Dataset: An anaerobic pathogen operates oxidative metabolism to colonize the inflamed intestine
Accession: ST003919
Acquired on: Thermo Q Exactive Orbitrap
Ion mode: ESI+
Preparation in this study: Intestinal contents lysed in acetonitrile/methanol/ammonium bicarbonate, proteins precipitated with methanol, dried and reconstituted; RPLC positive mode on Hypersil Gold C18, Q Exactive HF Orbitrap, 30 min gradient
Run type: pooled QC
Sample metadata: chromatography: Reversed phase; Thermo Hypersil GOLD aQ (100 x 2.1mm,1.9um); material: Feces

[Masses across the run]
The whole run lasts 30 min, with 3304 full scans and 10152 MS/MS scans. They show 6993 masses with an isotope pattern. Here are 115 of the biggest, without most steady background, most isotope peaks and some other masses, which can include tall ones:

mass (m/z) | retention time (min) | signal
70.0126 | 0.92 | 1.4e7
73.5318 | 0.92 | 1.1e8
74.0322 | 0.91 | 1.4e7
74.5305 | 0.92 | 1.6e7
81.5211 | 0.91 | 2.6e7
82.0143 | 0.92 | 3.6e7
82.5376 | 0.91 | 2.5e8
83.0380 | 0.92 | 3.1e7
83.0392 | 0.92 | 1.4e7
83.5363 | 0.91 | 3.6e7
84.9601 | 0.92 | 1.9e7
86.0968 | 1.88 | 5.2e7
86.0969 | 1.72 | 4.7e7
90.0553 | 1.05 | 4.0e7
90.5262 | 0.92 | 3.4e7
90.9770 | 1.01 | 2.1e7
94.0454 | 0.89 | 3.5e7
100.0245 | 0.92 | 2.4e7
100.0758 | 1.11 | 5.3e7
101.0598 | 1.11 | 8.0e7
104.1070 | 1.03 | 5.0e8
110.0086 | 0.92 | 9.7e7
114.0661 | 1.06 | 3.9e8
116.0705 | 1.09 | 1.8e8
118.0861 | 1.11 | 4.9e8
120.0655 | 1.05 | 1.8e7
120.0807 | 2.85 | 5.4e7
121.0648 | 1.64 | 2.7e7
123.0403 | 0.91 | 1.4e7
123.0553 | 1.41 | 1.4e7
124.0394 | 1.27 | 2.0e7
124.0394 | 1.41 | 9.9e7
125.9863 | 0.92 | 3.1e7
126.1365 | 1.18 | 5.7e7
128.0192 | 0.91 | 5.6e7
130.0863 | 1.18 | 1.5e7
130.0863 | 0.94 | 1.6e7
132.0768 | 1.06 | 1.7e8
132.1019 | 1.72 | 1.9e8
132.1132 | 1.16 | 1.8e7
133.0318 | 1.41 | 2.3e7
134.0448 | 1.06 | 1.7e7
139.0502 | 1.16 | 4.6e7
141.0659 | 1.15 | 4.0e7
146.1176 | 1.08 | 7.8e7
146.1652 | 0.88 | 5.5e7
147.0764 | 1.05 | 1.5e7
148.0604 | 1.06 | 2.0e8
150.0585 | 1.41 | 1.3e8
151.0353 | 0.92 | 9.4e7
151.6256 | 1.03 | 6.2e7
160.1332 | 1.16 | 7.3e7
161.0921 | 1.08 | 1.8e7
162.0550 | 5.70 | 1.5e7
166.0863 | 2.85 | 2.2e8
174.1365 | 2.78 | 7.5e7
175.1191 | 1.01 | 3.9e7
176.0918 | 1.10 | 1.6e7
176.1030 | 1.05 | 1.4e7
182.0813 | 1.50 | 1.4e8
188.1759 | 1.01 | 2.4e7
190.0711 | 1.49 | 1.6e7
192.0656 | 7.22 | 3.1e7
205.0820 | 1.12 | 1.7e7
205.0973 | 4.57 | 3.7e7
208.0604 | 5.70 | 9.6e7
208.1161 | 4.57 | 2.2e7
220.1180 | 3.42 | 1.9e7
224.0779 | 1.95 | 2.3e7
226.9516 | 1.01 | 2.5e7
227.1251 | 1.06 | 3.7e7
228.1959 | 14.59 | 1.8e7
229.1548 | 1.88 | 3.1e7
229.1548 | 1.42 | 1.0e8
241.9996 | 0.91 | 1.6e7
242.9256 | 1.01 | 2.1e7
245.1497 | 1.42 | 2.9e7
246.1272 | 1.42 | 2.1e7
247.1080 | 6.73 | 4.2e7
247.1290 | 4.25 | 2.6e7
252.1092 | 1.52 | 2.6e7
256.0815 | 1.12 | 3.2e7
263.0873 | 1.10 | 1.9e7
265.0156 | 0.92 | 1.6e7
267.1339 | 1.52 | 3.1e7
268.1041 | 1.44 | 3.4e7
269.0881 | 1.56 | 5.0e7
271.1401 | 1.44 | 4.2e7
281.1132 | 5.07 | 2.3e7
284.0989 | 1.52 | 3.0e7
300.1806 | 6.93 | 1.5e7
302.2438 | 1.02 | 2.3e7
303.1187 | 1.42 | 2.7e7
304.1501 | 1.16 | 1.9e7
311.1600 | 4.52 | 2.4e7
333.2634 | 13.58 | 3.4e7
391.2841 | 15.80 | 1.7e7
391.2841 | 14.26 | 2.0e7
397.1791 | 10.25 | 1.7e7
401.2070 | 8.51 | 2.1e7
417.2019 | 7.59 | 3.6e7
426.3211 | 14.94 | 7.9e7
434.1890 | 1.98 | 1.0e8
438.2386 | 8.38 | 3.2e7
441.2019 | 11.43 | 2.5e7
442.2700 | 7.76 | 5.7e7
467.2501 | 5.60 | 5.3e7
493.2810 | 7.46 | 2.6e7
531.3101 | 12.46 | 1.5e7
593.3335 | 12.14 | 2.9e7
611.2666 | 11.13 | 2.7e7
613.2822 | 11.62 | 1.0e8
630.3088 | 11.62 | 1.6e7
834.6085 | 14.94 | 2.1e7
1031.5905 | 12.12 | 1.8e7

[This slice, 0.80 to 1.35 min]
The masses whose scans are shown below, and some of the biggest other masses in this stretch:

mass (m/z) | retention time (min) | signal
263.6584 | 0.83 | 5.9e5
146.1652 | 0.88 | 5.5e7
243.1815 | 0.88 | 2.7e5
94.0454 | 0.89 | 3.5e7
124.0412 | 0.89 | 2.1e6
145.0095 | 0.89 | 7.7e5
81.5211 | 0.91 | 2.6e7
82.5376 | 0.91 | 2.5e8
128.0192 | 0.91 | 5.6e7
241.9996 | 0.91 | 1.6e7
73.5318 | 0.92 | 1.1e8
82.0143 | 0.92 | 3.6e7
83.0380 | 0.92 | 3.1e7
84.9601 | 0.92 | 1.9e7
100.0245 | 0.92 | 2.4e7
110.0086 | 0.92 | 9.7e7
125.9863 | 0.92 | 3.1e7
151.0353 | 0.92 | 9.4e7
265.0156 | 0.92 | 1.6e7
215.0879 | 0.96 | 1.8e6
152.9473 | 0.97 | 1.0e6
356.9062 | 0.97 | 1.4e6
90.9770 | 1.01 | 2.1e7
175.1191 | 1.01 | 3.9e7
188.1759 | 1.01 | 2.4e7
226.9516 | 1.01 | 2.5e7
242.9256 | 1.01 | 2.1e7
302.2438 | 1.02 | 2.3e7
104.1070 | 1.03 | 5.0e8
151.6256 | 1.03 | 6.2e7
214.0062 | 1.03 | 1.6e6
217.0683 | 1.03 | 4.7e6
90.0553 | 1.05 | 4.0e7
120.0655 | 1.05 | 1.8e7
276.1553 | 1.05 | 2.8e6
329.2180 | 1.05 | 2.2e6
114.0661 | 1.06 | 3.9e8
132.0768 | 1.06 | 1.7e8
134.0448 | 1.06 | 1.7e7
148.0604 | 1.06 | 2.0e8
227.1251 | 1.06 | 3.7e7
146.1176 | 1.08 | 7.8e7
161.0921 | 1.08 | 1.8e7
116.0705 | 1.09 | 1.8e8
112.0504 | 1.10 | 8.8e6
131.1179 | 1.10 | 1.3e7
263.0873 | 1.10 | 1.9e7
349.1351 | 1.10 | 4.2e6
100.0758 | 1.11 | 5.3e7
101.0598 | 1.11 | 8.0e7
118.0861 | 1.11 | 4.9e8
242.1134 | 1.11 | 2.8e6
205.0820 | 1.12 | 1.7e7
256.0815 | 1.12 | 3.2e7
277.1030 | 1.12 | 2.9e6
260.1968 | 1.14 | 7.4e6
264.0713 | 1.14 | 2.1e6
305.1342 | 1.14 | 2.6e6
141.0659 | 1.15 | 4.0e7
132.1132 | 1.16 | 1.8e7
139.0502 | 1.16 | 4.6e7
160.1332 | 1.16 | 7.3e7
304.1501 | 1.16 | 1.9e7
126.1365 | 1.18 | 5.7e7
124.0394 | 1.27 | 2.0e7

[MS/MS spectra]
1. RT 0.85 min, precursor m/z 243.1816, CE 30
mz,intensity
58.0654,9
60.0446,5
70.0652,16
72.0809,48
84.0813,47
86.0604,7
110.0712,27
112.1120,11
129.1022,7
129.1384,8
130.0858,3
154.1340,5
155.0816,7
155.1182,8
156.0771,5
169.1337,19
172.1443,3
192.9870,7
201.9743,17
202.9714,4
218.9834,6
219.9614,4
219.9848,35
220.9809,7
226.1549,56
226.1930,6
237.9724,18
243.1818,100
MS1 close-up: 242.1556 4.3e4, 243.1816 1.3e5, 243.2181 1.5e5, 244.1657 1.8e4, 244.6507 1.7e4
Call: Best ion formula, uncertain: C11H23N4O2+. The spectrum may be mixed.
Peak formulas, by exact mass:
  58.0654 C3H8N+
  60.0446 C2H6NO+
  70.0652 C4H8N+
  72.0809 C4H10N+
  84.0813 C5H10N+
  86.0604 C4H8NO+
  110.0712 C5H8N3+
  112.1120 C7H14N+
  129.1022 C6H13N2O+
  129.1384 C7H17N2+
  130.0858 C6H12NO2+
  154.1340 C8H16N3+
  155.0816 C7H11N2O2+
  155.1182 C8H15N2O+
  156.0771 C6H10N3O2+
  169.1337 C9H17N2O+
  172.1443 C8H18N3O+
  226.1549 C11H20N3O2+
  243.1818 precursor

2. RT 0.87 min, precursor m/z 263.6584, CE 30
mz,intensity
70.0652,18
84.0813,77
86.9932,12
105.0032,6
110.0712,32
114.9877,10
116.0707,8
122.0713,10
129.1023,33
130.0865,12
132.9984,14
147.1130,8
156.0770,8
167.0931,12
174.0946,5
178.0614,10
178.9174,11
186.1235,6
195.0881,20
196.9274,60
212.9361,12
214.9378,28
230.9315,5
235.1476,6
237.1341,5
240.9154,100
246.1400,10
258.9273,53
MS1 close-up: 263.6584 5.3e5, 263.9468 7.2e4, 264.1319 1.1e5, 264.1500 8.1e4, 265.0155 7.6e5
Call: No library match. No confident formula.

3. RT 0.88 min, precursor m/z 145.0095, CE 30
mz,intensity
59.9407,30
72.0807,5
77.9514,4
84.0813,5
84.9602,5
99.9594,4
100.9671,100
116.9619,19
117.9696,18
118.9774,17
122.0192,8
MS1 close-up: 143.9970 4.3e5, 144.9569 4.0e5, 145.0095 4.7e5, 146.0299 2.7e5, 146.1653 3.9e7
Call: Likely inorganic or metal-containing ion. The spectrum may be mixed.

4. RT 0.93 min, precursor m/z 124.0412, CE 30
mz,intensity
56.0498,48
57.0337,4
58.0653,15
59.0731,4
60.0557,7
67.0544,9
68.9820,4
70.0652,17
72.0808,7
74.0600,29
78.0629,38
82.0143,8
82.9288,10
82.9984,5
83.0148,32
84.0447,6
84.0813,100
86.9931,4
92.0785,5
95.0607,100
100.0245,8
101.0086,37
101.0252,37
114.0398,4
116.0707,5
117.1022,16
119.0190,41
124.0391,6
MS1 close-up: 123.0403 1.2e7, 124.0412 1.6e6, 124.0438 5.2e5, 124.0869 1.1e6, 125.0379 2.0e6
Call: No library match. No confident formula. Low-mass fragments fit 84.0447 C4H6NO+, 74.0600 C3H8NO+, 58.0653 C3H8N+. The spectrum may be mixed.

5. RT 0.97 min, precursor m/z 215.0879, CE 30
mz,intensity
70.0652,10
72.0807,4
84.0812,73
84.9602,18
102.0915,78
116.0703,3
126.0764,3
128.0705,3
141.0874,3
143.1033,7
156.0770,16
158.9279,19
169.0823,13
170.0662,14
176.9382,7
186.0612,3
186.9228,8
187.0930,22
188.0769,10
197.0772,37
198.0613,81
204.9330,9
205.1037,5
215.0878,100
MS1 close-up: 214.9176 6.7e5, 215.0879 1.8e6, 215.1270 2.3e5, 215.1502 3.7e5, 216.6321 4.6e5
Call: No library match. No confident formula. Precursor loses NH3 to 198.0613, H2O to 197.0772, CO to 187.0930, CH3NO to 170.0662.

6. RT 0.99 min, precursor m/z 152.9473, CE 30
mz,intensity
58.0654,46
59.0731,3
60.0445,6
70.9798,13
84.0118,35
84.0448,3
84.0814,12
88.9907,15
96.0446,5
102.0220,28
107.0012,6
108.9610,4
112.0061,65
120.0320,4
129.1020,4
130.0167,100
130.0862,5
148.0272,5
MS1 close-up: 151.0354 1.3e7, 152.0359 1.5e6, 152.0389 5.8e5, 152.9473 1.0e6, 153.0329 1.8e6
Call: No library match. No confident formula. The spectrum may be mixed.

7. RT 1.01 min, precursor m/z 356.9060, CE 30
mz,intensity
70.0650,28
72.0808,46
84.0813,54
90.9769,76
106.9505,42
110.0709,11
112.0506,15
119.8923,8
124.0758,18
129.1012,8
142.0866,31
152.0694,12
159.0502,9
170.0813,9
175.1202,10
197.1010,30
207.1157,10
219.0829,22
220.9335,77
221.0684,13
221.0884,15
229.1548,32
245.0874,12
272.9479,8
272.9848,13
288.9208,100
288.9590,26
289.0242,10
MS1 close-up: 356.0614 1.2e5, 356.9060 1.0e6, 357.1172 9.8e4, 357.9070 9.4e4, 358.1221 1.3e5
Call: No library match. No confident formula. Low-mass fragments fit 142.0866 C7H12NO2+, 124.0758 C7H10NO+, 112.0506 C4H6N3O+, 110.0709 C5H8N3+, 84.0813 C5H10N+, 72.0808 C4H10N+, 70.0650 C4H8N+. Possible markers: 84.0813 (lysine or pipecolate immonium), 70.0650 (proline immonium).

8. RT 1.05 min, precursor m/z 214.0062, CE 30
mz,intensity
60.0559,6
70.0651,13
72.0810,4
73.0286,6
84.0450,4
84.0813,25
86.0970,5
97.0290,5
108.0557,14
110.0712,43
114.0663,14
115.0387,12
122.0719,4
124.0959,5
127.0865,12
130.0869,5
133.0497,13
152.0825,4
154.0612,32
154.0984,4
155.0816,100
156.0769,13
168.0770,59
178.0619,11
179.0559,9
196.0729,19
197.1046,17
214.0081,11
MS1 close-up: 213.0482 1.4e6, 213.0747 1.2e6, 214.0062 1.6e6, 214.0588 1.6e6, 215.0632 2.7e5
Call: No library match. No confident formula. The spectrum may be mixed.

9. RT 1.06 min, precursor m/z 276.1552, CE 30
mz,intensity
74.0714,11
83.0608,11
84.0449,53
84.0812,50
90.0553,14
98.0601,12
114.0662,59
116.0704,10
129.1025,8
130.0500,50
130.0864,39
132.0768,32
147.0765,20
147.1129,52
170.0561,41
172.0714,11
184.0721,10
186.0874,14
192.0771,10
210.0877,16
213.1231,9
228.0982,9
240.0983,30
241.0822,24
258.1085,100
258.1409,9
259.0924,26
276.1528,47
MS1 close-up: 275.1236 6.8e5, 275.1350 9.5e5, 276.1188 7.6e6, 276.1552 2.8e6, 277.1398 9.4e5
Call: Best ion formula, uncertain: C11H22N3O5+. Likely class: Carboxylic acids and derivatives. The spectrum may be mixed.
Peak formulas, by exact mass:
  83.0608 C4H7N2+
  84.0449 C4H6NO+
  84.0812 C5H10N+
  90.0553 C3H8NO2+
  98.0601 C5H8NO+
  114.0662 C4H8N3O+
  129.1025 C6H13N2O+
  130.0500 C5H8NO3+
  130.0864 C6H12NO2+
  132.0768 C4H10N3O2+
  147.0765 C5H11N2O3+
  147.1129 C6H15N2O2+
  172.0714 C6H10N3O3+
  186.0874 C7H12N3O3+
  192.0771 C9H10N3O2+
  210.0877 C9H12N3O3+
  213.1231 C10H17N2O3+
  228.0982 C9H14N3O4+
  276.1528 precursor

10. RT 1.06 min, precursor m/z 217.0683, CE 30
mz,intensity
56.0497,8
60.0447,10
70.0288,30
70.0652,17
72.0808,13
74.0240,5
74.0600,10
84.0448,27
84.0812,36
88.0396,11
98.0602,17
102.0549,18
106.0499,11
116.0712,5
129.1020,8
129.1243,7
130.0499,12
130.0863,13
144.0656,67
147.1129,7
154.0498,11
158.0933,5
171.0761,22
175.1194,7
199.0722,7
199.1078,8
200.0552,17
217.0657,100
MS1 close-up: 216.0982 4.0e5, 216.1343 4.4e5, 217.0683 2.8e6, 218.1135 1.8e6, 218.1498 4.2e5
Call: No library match. No confident formula. Low-mass fragments fit 171.0761 C7H11N2O3+, 144.0656 C6H10NO3+, 106.0499 C3H8NO3+, 98.0602 C5H8NO+, 88.0396 C3H6NO2+, 84.0448 C4H6NO+, 74.0600 C3H8NO+, 74.0240 C2H4NO2+, 70.0652 C4H8N+, 70.0288 C3H4NO+, 60.0447 C2H6NO+, 56.0497 C3H6N+. Possible markers: 84.0448 (glutamate or glutamine fragment), 70.0652 (proline immonium).

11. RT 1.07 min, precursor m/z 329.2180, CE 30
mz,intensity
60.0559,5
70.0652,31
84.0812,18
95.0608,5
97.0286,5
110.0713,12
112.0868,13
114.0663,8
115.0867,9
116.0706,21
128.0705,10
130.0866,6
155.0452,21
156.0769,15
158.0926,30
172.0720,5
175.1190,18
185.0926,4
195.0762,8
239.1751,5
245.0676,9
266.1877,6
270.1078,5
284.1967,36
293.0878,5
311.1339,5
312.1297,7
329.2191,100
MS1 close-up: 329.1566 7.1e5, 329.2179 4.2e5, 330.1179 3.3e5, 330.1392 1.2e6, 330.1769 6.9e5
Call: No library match. Tentative formulas, best first: C15H29N4O4+, score 0.31. Precursor loses CH3NO to 284.1967. Low-mass fragments fit 172.0720 C6H10N3O3+, 158.0926 C6H12N3O2+, 156.0769 C6H10N3O2+, 155.0452 C6H7N2O3+, 130.0866 C6H12NO2+, 128.0705 C6H10NO2+, 116.0706 C5H10NO2+, 115.0867 C5H11N2O+, 114.0663 C4H8N3O+, 112.0868 C5H10N3+, 110.0713 C5H8N3+, 97.0286 C5H5O2+, 95.0608 C5H7N2+, 84.0812 C5H10N+, 70.0652 C4H8N+. Possible markers: 110.0713 (histidine immonium), 84.0812 (lysine or pipecolate immonium), 70.0652 (proline immonium). The spectrum may be mixed.

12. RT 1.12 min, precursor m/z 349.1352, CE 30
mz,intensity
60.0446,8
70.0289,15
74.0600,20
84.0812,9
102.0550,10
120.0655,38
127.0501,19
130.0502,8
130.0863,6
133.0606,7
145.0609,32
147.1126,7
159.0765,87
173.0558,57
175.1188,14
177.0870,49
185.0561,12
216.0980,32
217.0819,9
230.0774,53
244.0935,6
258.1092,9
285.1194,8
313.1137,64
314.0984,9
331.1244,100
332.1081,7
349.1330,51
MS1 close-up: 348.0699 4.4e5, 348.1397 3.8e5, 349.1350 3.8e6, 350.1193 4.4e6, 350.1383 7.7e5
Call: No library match. No confident formula. Precursor loses H2O to 331.1244, 2 H2O to 313.1137. Low-mass fragments fit 173.0558 C6H9N2O4+, 159.0765 C6H11N2O3+, 147.1126 C6H15N2O2+, 145.0609 C5H9N2O3+, 130.0863 C6H12NO2+, 130.0502 C5H8NO3+, 127.0501 C5H7N2O2+, 120.0655 C4H10NO3+, 102.0550 C4H8NO2+, 84.0812 C5H10N+, 74.0600 C3H8NO+, 70.0289 C3H4NO+, 60.0446 C2H6NO+.

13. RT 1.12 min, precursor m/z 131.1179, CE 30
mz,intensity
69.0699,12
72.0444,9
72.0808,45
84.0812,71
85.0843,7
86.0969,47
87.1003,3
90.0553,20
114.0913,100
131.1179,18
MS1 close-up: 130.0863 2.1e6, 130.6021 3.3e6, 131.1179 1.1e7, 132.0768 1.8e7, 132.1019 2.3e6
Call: Best ion formula, uncertain: C6H15N2O+. This spectrum alone may not be enough to confirm it.
Peak formulas, by exact mass:
  69.0699 C5H9+
  72.0444 C3H6NO+
  72.0808 C4H10N+
  84.0812 C5H10N+
  86.0969 C5H12N+
  114.0913 C6H12NO+
  131.1179 precursor
Ranked candidates for C6H14N2O [M+H]+:
  N-acetylputrescine, CC(=O)NCCCCN 13%
  N-(5-aminopentyl)formamide, NCCCCCNC=O 3%
  not listed 84%

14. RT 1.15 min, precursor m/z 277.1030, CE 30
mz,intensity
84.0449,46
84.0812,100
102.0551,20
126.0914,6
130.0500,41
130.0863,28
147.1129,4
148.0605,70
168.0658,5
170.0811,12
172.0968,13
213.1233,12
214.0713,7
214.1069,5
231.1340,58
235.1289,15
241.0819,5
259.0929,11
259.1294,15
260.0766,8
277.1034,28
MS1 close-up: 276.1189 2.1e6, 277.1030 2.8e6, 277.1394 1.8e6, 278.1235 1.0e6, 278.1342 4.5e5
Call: Ion C10H17N2O7+, likely [M+H]+ of C10H16N2O7; structure open. Likely class: Carboxylic acids and derivatives.
Peak formulas, by exact mass:
  84.0449 C4H6NO+
  84.0812 C5H10N+
  102.0551 C4H8NO2+
  126.0914 C7H12NO+
  130.0500 C5H8NO3+
  130.0863 C6H12NO2+
  148.0605 C5H10NO4+
  168.0658 C8H10NO3+
  170.0811 C8H12NO3+
  172.0968 C8H14NO3+
  214.0713 C9H12NO5+
  241.0819 C10H13N2O5+
  259.0929 C10H15N2O6+
  260.0766 C10H14NO7+
  277.1034 precursor
Ranked candidates for C10H16N2O7 [M+H]+:
  Glu-glu, NC(CCC(=O)O)C(=O)NC(CCC(=O)O)C(=O)O 24%
  .gamma.-Glutamyl-L-glutamic Acid, NC(CCC(=O)NC(CCC(=O)O)C(=O)O)C(=O)O 11%
  not listed 65%

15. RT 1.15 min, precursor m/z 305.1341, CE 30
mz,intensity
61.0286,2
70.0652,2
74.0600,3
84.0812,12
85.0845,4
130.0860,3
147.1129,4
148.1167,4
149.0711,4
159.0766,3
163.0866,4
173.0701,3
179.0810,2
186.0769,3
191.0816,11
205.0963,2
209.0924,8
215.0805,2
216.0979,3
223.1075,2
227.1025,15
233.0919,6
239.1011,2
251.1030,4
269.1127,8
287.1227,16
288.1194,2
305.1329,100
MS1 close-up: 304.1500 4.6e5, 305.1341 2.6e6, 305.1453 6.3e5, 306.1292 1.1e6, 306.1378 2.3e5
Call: Ion C12H21N2O7+, likely [M+H]+ of C12H20N2O7; structure open. Likely class: Diazines.
Peak formulas, by exact mass:
  61.0286 C2H5O2+
  70.0652 C4H8N+
  74.0600 C3H8NO+
  84.0812 C5H10N+
  130.0860 C6H12NO2+
  147.1129 C6H15N2O2+
  149.0711 C8H9N2O+
  159.0766 C6H11N2O3+
  163.0866 C9H11N2O+
  173.0701 C10H9N2O+
  179.0810 C9H11N2O2+
  186.0769 C8H12NO4+
  191.0816 C10H11N2O2+
  209.0924 C10H13N2O3+
  223.1075 C11H15N2O3+
  227.1025 C10H15N2O4+
  233.0919 C12H13N2O3+
  251.1030 C12H15N2O4+
  269.1127 C12H17N2O5+
  305.1329 precursor
Ranked candidates for C12H20N2O7 [M+H]+:
  OCC(O)C(O)Cc1cncc(C(O)C(O)C(O)CO)n1 9%
  Deoxyfructosazine, OCC(O)C(O)Cc1cnc(C(O)C(O)C(O)CO)cn1 5%
  not listed 86%

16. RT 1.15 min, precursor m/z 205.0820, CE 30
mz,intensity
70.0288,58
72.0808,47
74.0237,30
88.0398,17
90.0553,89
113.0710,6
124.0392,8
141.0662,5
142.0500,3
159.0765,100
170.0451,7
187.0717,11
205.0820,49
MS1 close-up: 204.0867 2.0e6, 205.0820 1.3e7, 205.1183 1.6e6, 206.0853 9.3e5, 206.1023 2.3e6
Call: The ion is C7H13N2O5+.
Peak formulas, by exact mass:
  70.0288 C3H4NO+
  72.0808 C4H10N+
  74.0237 C2H4NO2+
  88.0398 C3H6NO2+
  90.0553 C3H8NO2+
  113.0710 C5H9N2O+
  124.0392 C6H6NO2+
  141.0662 C6H9N2O2+
  159.0765 C6H11N2O3+
  170.0451 C7H8NO4+
  187.0717 C7H11N2O4+
  205.0820 precursor

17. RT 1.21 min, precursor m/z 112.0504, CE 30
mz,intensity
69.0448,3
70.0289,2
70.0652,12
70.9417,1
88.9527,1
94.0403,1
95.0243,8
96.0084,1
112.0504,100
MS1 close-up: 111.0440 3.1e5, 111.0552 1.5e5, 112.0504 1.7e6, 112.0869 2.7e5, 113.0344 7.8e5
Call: Ion C4H6N3O+, likely [M+H]+ of C4H5N3O; structure open. Likely class: Diazines.
Peak formulas, by exact mass:
  69.0448 C3H5N2+
  70.0289 C3H4NO+
  94.0403 C4H4N3+
  95.0243 C4H3N2O+
  112.0504 precursor
Ranked candidates for C4H5N3O [M+H]+:
  Cytosine, N=c1ccnc(O)[nH]1 19%
  Isocytosine, Nc1nc(=O)cc[nH]1 13%
  1,3-dihydro-1,3,5-triazepin-2-one, O=C1NC=CN=CN1 5%
  not listed 63%

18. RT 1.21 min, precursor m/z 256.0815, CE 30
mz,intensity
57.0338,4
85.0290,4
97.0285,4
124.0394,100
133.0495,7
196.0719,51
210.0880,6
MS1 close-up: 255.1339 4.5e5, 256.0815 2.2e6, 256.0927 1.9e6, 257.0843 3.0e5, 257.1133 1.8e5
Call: [M]+ of C11H14NO6, probably ribosylnicotinic acid, O=C([O-])c1ccc[n+](C2OC(CO)C(O)C2O)c1. Likely class: Organooxygen compounds. The spectrum may be mixed.
Peak formulas, by exact mass:
  57.0338 C3H5O+
  124.0394 C6H6NO2+
  133.0495 C5H9O4+
Ranked candidates for C11H13NO6 [M]+:
  ribosylnicotinic acid, O=C([O-])c1ccc[n+](C2OC(CO)C(O)C2O)c1 80%
  not listed 20%

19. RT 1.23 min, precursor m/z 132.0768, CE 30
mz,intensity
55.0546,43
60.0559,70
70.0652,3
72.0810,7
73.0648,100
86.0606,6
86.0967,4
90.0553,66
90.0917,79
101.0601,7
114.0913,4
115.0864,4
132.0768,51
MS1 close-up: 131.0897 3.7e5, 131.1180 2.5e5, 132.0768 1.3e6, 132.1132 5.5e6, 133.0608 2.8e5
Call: Ion C4H10N3O2+, likely [M+H]+ of C4H9N3O2; structure open. The spectrum may be mixed.

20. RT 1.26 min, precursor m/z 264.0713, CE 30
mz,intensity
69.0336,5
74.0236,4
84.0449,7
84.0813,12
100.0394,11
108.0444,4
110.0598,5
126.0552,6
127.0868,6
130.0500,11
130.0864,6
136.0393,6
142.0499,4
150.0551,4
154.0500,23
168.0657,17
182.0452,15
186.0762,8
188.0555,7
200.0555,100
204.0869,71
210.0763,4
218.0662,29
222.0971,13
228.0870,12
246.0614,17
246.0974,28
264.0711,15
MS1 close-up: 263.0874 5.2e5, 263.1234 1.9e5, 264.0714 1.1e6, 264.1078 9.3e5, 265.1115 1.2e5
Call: Ion C9H14NO8+, likely [M+H]+ of C9H13NO8; structure open. Likely class: Carboxylic acids and derivatives.
Peak formulas, by exact mass:
  69.0336 C4H5O+
  84.0449 C4H6NO+
  84.0813 C5H10N+
  100.0394 C4H6NO2+
  110.0598 C6H8NO+
  126.0552 C6H8NO2+
  130.0500 C5H8NO3+
  130.0864 C6H12NO2+
  136.0393 C7H6NO2+
  154.0500 C7H8NO3+
  168.0657 C8H10NO3+
  182.0452 C8H8NO4+
  186.0762 C8H12NO4+
  188.0555 C7H10NO5+
  200.0555 C8H10NO5+
  218.0662 C8H12NO6+
  246.0614 C9H12NO7+
  264.0711 precursor

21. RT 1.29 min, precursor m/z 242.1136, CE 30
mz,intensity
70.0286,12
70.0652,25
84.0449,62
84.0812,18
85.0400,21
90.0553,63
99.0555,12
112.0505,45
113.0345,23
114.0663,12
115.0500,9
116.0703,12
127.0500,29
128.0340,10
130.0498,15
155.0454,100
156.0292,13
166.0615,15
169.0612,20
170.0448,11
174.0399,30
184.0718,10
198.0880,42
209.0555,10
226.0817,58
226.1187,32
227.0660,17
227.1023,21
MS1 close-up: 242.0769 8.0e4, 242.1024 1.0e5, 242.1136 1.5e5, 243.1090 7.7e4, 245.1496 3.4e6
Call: Ion C10H16N3O4+, likely [M+H]+ of C10H15N3O4; structure open. The spectrum may be mixed.
Peak formulas, by exact mass:
  70.0286 C3H4NO+
  70.0652 C4H8N+
  84.0449 C4H6NO+
  84.0812 C5H10N+
  85.0400 C3H5N2O+
  90.0553 C3H8NO2+
  99.0555 C4H7N2O+
  112.0505 C4H6N3O+
  113.0345 C4H5N2O2+
  114.0663 C4H8N3O+
  115.0500 C4H7N2O2+
  116.0703 C5H10NO2+
  127.0500 C5H7N2O2+
  128.0340 C5H6NO3+
  130.0498 C5H8NO3+
  155.0454 C6H7N2O3+
  156.0292 C6H6NO4+
  166.0615 C7H8N3O2+
  169.0612 C7H9N2O3+
  170.0448 C7H8NO4+
  184.0718 C7H10N3O3+
  198.0880 C8H12N3O3+
  226.0817 C9H12N3O4+

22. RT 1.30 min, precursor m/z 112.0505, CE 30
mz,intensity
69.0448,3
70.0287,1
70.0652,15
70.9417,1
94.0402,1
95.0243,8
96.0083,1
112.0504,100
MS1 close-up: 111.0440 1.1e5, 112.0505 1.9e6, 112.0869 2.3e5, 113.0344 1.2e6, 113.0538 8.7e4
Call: Ion C4H6N3O+, likely [M+H]+ of C4H5N3O; structure open.

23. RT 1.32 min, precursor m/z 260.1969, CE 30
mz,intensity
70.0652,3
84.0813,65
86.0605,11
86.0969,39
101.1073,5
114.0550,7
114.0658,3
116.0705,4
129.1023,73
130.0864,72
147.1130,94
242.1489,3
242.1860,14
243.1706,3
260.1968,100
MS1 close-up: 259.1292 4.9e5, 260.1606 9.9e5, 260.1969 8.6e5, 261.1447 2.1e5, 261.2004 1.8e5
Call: Ion C12H26N3O3+, likely [M+H]+ of C12H25N3O3; structure open. Likely class: Carboxylic acids and derivatives. The spectrum may be mixed.
Peak formulas, by exact mass:
  84.0813 C5H10N+
  86.0605 C4H8NO+
  86.0969 C5H12N+
  101.1073 C5H13N2+
  114.0550 C5H8NO2+
  116.0705 C5H10NO2+
  129.1023 C6H13N2O+
  130.0864 C6H12NO2+
  147.1130 C6H15N2O2+
  242.1860 C12H24N3O2+
  260.1968 precursor
Ranked candidates for C12H25N3O3 [M+H]+:
  isoleucyl-lysine, CCC(C)C(N)C(=O)NC(CCCCN)C(=O)O 20%
  leucyllysine, CC(C)CC(N)C(=O)NC(CCCCN)C(=O)O 12%
  not listed 68%

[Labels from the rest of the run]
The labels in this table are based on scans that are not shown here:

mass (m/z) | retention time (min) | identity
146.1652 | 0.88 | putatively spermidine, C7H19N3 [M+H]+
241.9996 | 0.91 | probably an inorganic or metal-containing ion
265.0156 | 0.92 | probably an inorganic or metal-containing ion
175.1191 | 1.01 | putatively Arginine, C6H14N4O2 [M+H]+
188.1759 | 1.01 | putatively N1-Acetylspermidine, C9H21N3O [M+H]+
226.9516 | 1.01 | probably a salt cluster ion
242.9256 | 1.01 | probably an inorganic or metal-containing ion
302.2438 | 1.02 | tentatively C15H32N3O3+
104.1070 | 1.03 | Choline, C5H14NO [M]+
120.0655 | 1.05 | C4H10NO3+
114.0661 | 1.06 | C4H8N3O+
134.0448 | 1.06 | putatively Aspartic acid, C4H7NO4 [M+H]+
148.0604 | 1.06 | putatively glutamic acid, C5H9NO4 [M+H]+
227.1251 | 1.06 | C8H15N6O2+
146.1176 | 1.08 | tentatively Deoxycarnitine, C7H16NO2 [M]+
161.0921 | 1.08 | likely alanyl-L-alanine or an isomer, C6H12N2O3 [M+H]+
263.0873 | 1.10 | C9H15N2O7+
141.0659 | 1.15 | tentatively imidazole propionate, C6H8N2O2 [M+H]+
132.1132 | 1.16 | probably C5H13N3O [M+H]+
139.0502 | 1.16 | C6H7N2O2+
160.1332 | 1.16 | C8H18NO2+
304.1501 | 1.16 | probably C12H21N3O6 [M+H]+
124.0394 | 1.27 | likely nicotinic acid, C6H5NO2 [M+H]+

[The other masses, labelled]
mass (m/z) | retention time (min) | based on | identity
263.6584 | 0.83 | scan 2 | unassigned
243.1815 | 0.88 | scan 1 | tentatively C11H23N4O2+ (the spectrum may be mixed)
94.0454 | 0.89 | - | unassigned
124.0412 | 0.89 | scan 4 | unassigned
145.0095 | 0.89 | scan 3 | probably an inorganic or metal-containing ion
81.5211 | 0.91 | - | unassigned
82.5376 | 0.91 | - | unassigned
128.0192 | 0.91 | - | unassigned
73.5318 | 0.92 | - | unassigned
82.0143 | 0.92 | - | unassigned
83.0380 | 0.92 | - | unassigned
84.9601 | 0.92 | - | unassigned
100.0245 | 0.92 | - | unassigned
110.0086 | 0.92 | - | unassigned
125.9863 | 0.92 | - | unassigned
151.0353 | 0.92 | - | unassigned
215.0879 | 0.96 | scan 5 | unassigned
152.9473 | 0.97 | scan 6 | unassigned
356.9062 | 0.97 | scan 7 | unassigned
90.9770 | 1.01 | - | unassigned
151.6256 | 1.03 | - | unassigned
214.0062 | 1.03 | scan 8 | unassigned
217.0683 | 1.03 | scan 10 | unassigned
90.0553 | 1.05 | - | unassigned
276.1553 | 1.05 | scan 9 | tentatively C11H22N3O5+ (the spectrum may be mixed)
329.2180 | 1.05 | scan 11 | unassigned
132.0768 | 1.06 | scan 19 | probably C4H9N3O2 [M+H]+ (the spectrum may be mixed)
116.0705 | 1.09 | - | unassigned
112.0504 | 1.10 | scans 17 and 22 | probably C4H5N3O [M+H]+
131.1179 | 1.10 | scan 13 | tentatively C6H15N2O+
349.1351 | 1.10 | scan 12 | unassigned
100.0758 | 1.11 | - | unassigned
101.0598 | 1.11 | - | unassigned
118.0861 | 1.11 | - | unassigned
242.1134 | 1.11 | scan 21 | probably C10H15N3O4 [M+H]+ (the spectrum may be mixed)
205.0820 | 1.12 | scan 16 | C7H13N2O5+
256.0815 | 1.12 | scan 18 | likely ribosylnicotinic acid, C11H14NO6 [M]+ (the spectrum may be mixed)
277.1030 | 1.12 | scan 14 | probably C10H16N2O7 [M+H]+
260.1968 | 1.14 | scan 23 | probably C12H25N3O3 [M+H]+ (the spectrum may be mixed)
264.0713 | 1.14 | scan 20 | probably C9H13NO8 [M+H]+
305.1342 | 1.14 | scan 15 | probably C12H20N2O7 [M+H]+
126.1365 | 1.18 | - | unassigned